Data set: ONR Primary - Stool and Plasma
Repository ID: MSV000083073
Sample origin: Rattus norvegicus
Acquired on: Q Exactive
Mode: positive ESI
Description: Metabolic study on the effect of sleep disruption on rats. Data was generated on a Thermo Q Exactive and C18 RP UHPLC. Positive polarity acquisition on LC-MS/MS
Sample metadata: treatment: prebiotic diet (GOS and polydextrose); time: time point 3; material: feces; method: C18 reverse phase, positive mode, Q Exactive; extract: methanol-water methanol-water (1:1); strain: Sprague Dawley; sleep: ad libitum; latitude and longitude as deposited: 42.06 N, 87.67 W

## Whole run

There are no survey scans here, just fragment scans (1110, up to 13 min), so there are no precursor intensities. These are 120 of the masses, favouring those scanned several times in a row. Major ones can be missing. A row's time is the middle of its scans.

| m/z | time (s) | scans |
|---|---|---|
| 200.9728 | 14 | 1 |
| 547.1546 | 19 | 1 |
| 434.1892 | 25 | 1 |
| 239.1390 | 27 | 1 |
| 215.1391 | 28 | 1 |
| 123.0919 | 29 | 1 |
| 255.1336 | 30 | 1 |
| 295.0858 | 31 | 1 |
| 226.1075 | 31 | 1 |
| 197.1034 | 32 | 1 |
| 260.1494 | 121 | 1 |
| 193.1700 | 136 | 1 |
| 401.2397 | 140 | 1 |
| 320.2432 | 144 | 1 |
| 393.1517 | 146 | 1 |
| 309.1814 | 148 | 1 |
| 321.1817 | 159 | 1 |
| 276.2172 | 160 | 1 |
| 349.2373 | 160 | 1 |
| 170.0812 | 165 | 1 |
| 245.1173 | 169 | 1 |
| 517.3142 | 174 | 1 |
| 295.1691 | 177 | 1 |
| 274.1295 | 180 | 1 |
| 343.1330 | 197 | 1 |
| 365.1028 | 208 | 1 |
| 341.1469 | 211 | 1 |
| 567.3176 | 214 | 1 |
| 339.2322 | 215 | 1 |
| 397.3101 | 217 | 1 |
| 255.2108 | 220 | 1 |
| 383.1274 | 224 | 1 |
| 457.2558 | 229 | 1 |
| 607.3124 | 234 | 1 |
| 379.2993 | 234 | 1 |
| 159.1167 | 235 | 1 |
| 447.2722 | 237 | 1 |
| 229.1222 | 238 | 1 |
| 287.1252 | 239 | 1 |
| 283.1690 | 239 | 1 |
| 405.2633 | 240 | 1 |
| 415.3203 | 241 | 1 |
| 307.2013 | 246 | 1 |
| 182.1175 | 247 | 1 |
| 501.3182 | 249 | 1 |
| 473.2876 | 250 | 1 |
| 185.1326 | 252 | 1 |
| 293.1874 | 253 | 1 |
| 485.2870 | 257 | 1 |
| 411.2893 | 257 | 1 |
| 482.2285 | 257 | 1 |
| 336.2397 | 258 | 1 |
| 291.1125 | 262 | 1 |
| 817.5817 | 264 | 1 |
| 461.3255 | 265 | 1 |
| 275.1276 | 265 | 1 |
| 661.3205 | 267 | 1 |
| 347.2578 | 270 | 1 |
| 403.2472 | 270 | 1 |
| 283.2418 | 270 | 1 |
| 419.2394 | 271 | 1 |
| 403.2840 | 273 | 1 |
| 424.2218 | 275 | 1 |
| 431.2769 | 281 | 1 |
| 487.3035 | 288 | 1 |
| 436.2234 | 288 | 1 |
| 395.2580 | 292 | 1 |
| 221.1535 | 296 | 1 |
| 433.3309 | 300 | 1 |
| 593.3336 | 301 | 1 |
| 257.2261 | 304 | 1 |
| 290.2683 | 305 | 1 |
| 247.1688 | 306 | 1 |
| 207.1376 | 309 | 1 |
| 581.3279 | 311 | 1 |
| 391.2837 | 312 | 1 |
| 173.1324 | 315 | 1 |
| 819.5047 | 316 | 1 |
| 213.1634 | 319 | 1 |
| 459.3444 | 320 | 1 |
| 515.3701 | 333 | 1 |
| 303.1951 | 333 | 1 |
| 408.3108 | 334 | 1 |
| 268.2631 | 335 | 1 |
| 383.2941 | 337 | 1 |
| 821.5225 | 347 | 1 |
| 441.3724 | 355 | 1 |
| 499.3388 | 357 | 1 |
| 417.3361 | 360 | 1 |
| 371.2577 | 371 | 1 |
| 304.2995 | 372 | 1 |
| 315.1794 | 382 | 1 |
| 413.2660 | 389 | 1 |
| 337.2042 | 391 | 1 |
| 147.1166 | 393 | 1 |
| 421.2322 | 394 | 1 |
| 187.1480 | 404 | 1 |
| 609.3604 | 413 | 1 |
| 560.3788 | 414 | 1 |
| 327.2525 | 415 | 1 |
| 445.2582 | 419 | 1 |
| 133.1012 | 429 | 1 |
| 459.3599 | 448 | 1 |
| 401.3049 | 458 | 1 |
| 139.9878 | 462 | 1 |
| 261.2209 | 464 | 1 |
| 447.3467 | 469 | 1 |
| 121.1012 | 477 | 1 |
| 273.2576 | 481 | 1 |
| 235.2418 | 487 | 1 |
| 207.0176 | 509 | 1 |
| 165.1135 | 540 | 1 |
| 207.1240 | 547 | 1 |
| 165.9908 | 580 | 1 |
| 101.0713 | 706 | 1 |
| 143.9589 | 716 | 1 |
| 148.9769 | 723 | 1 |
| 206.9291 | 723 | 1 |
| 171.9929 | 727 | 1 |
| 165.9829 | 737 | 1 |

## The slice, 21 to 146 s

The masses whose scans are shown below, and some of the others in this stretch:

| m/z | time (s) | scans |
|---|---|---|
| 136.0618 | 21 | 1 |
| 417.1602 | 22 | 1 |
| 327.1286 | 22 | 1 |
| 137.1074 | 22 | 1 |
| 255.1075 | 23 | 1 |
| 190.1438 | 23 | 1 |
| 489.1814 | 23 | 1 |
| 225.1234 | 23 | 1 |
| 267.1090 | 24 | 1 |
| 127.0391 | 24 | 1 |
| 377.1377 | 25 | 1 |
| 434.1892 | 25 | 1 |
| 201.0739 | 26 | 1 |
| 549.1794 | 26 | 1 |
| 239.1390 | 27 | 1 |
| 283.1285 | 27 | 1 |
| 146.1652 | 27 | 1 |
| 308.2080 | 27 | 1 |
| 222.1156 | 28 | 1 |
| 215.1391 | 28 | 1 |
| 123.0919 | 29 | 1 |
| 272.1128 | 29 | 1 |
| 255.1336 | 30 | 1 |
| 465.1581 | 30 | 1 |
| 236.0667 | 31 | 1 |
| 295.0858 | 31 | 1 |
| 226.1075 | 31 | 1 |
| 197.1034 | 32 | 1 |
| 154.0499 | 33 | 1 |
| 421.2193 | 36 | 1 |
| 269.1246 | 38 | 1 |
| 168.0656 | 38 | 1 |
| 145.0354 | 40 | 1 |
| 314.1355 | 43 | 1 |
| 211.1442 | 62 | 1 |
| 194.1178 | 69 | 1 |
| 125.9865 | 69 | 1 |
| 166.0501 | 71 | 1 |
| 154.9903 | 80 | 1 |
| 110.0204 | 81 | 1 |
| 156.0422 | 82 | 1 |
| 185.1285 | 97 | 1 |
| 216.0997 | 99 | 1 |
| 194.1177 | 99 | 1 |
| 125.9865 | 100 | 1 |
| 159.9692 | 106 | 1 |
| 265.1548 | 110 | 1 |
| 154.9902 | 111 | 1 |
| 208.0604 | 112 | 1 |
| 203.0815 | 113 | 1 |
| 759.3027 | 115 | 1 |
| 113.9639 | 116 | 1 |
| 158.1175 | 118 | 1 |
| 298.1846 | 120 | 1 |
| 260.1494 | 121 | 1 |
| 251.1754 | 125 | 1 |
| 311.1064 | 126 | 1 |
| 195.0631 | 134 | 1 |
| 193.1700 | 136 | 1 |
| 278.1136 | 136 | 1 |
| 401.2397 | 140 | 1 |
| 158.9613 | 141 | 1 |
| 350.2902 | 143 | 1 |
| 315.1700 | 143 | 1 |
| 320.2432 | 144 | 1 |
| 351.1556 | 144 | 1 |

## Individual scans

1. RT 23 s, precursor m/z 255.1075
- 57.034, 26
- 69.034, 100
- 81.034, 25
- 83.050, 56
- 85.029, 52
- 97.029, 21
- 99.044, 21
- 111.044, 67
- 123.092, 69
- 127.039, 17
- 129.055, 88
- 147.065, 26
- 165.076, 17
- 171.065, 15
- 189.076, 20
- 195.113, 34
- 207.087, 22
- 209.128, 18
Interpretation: Peaks explained: 129.055 C6H9O3+, 111.044 C6H7O2+, 83.050 C5H7O+, 69.034 C4H5O+. C9H19O8+; most likely C9H18O8 as [M+H]+. No structure assigned.
Ranked candidates for C9H18O8 [M+H]+: O=C(CCO)OCC(O)C(O)C(O)C(O)CO (in silico) 0.10 | CC(O)C(=O)OCC(O)C(O)C(O)C(O)CO 0.07 | CC(OCC(O)C(O)C(O)C(O)CO)C(=O)O 0.04 | OCC(O)C(O)C1OC(CO)C(O)C(O)C1O 0.03 | something else 0.76

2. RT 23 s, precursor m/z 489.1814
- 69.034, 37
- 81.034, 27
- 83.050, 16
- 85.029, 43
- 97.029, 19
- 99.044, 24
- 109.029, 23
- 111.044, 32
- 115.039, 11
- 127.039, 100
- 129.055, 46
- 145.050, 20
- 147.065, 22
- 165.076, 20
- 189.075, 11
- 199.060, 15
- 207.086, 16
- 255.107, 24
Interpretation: Fragments: 129.055 C6H9O3+, 127.039 C6H7O3+, 85.029 C4H5O2+. C18H33O15+; most likely C18H32O15 as [M+H]+. No structure assigned.

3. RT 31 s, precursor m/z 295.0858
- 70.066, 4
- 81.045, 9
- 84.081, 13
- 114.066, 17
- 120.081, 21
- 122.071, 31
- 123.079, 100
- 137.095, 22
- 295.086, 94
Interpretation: Assigned ions: 122.071 C6H8N3+, 120.081 C8H10N+, 114.066 C4H8N3O+, 84.081 C5H10N+, 81.045 C4H5N2+, 70.066 C4H8N+. C12H15N4O3S+; most likely C12H14N4O3S as [M+H]+. No structure assigned.
Ranked candidates for C12H14N4O3S [M+H]+: Cc1ncc(Cn2c(C)c(CC(=O)O)sc2=O)c(N)n1 (in silico) 0.13 | something else 0.87

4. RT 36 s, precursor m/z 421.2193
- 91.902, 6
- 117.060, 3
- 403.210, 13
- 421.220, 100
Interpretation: Composition C21H34NaO7+; not identified further.

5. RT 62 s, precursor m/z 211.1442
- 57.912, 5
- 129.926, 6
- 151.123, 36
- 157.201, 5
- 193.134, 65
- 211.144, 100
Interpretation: Peaks explained: 193.134 C11H17N2O+, 151.123 C9H15N2+. C11H19N2O2+; most likely C11H18N2O2 as [M+H]+. No structure assigned.

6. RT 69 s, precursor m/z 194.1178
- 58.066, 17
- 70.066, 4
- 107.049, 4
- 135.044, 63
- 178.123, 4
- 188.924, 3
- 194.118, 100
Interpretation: Fragments: 135.044 C8H7O2+, 58.066 C3H8N+. [M]+ of C11H16NO2; best candidate, uncertain: (4-carboxyphenyl)methyl-trimethylazanium, C[N+](C)(C)Cc1ccc(C(=O)O)cc1.
Ranked candidates for C11H16NO2 [M]+: (4-carboxyphenyl)methyl-trimethylazanium, C[N+](C)(C)Cc1ccc(C(=O)O)cc1 0.57 | (3-carboxyphenyl)methyl-trimethylazanium, C[N+](C)(C)Cc1cccc(C(=O)O)c1 0.06 | something else 0.37

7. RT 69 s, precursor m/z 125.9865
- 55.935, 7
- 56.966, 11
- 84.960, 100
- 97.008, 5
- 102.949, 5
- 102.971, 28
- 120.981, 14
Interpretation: Reads as calcium adduct ion (CaC3H4NO2+).

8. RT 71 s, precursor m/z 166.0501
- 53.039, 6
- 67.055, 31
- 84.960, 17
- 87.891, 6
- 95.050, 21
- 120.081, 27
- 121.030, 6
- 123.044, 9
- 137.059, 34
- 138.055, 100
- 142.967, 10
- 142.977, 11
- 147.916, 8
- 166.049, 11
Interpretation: Composition C8H8NO3+; not identified further. This scan alone may not settle the call.

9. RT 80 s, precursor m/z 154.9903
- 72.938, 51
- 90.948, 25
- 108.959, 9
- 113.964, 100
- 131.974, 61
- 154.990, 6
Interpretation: Likely inorganic or metal-containing ion.

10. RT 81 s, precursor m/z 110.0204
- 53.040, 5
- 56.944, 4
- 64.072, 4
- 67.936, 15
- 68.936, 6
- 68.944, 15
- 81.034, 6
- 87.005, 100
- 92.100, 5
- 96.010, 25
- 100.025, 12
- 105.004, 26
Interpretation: Likely inorganic or metal-containing ion.

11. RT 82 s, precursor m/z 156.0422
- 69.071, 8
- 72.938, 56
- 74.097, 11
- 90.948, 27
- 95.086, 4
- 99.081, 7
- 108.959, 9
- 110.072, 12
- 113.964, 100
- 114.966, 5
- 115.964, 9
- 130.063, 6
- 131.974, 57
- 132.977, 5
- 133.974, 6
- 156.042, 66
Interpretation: Not annotated.

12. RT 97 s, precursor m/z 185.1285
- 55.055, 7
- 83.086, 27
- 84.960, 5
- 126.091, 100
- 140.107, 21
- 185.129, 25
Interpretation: Assigned ions: 140.107 C8H14NO+, 126.091 C7H12NO+, 83.086 C6H11+, 55.055 C4H7+. C9H17N2O2+; most likely C9H16N2O2 as [M+H]+. No structure assigned.

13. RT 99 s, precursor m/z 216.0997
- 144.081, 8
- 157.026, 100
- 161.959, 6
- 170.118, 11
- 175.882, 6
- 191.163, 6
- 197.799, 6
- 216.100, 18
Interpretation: Composition C11H15NNaO2+; not identified further. This scan alone may not settle the call.

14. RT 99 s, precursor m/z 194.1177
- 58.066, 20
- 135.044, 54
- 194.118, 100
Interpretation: Peaks explained: 135.044 C8H7O2+, 58.066 C3H8N+. [M]+ of C11H16NO2; best candidate, uncertain: (4-carboxyphenyl)methyl-trimethylazanium, C[N+](C)(C)Cc1ccc(C(=O)O)cc1.
Ranked candidates for C11H16NO2 [M]+: (4-carboxyphenyl)methyl-trimethylazanium, C[N+](C)(C)Cc1ccc(C(=O)O)cc1 0.58 | (3-carboxyphenyl)methyl-trimethylazanium, C[N+](C)(C)Cc1cccc(C(=O)O)c1 0.06 | something else 0.36

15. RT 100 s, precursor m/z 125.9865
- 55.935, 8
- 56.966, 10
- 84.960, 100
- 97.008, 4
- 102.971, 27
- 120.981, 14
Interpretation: Reads as calcium adduct ion (CaC3H4NO2+).

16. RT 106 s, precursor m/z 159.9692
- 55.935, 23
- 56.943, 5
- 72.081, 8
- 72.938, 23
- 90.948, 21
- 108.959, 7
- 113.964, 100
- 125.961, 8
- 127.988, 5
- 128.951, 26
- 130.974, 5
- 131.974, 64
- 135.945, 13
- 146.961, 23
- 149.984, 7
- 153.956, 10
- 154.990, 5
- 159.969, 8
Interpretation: Likely inorganic or metal-containing ion.

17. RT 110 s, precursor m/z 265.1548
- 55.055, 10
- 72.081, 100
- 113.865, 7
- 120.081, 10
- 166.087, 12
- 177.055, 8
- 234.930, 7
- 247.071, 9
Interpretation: Assigned product ions: 166.087 C9H12NO2+, 120.081 C8H10N+, 72.081 C4H10N+. [M+H]+ of C14H20N2O3; probably Valylphenylalanine, CC(C)C(N)C(=O)NC(Cc1ccccc1)C(=O)O or a near isomer. Likely class: Carboxylic acids and derivatives.
Ranked candidates for C14H20N2O3 [M+H]+: Valylphenylalanine, CC(C)C(N)C(=O)NC(Cc1ccccc1)C(=O)O 0.38 | something else 0.62

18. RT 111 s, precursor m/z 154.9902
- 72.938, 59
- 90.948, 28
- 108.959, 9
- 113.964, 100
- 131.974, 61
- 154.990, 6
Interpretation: Likely inorganic or metal-containing ion.

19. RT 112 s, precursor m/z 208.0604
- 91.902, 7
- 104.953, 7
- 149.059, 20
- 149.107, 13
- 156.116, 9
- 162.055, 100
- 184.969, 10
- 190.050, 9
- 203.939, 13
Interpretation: C10H10NO4+; most likely C10H9NO4 as [M+H]+. No structure assigned. This scan alone may not settle the call.

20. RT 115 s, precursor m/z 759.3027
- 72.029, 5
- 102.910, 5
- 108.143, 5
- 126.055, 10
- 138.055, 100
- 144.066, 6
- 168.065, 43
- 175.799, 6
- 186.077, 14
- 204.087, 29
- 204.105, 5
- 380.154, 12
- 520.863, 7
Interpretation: Fragment formulas: 204.087 C8H14NO5+, 168.065 C8H10NO3+, 138.055 C7H8NO2+. Ion formula probably C30H51N2O20+.

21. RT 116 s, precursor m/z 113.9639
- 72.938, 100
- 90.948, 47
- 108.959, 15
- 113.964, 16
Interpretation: Reads as iron adduct ion (FeC2H4NO+).

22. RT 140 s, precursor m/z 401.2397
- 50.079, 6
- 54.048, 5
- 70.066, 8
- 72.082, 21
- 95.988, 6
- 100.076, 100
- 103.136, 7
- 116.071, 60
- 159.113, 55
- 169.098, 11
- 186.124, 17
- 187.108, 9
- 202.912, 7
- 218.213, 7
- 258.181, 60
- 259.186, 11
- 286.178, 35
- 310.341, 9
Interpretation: C18H33N4O6+; most likely C18H32N4O6 as [M+H]+. No structure assigned. Likely class: Carboxylic acids and derivatives.

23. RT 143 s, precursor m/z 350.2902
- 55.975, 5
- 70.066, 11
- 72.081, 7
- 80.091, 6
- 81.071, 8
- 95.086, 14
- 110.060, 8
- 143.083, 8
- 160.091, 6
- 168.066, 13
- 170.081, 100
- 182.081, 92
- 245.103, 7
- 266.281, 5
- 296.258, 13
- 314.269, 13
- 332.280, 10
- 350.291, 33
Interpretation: Peaks explained: 314.269 C18H36NO3+, 296.258 C18H34NO2+, 95.086 C7H11+, 70.066 C4H8N+. Ion C18H40NO5+; neutral C18H39NO5, RDBE 0; structure open.

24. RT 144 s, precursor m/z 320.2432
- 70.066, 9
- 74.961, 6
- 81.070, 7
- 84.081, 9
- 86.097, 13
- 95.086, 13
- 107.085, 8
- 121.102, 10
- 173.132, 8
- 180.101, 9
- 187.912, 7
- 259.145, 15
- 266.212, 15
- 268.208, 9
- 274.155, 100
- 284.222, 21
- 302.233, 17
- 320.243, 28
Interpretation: Assigned ions: 302.233 C16H32NO4+, 284.222 C16H30NO3+. C16H34NO5+; most likely C16H33NO5 as [M+H]+. No structure assigned.

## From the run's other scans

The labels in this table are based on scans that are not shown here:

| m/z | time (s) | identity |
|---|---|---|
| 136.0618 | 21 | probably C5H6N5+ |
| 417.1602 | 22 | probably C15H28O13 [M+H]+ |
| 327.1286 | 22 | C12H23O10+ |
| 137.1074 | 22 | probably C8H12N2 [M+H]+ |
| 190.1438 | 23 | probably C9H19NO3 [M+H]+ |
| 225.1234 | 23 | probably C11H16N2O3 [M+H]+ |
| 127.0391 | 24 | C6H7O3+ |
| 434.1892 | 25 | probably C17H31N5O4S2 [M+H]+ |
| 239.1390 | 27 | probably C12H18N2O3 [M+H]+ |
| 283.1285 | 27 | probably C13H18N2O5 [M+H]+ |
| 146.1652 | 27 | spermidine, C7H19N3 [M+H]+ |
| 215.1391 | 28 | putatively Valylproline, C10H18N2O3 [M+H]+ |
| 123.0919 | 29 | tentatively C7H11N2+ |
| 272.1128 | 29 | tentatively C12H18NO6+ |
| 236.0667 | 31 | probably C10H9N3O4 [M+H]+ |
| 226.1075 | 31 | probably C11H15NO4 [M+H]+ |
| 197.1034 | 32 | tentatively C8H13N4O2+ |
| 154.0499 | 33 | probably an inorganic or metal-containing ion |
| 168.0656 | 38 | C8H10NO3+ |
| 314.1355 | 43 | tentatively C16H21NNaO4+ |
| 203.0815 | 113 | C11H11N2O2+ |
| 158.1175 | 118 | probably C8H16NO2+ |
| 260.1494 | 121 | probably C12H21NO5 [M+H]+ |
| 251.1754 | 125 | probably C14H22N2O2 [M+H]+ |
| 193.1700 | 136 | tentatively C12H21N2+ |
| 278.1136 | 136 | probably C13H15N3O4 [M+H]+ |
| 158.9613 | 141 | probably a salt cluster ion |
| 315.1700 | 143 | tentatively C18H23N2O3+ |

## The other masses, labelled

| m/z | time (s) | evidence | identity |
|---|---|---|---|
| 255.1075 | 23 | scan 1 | probably C9H18O8 [M+H]+ |
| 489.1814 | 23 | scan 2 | probably C18H32O15 [M+H]+ |
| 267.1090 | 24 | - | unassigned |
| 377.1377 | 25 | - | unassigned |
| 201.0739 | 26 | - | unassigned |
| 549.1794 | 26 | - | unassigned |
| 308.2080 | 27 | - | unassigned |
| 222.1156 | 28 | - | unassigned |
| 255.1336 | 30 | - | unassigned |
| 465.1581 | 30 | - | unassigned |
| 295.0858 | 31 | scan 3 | probably C12H14N4O3S [M+H]+ |
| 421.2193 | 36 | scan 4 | C21H34NaO7+ |
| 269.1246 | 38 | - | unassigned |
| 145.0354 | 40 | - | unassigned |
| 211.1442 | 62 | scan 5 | probably C11H18N2O2 [M+H]+ |
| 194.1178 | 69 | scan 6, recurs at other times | tentatively (4-carboxyphenyl)methyl-trimethylazanium, C11H16NO2 [M]+, usually a lab contaminant (perhaps background, or a peak's tail) |
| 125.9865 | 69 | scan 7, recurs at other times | probably a calcium adduct ion (perhaps background, or a peak's tail) |
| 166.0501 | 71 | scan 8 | probably C8H8NO3+ |
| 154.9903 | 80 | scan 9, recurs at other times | probably an inorganic or metal-containing ion (perhaps background, or a peak's tail) |
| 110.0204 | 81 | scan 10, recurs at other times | probably an inorganic or metal-containing ion (perhaps background, or a peak's tail) |
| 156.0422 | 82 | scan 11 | unassigned |
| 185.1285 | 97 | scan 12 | probably C9H16N2O2 [M+H]+ |
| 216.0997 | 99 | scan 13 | probably C11H15NNaO2+ |
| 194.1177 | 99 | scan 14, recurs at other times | tentatively (4-carboxyphenyl)methyl-trimethylazanium, C11H16NO2 [M]+, usually a lab contaminant (perhaps background, or a peak's tail) |
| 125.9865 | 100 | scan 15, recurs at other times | probably a calcium adduct ion (perhaps background, or a peak's tail) |
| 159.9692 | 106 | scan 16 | probably an inorganic or metal-containing ion |
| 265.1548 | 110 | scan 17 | likely Valylphenylalanine or an isomer, C14H20N2O3 [M+H]+ |
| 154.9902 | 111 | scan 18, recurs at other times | probably an inorganic or metal-containing ion (perhaps background, or a peak's tail) |
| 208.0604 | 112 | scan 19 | probably C10H9NO4 [M+H]+ |
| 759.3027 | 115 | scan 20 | tentatively C30H51N2O20+ |
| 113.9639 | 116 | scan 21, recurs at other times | probably an iron adduct ion (perhaps background, or a peak's tail) |
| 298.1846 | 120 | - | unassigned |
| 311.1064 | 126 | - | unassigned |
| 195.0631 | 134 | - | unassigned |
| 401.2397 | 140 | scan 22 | probably C18H32N4O6 [M+H]+ |
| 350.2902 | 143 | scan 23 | C18H40NO5+ |
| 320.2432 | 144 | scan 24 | probably C16H33NO5 [M+H]+ |
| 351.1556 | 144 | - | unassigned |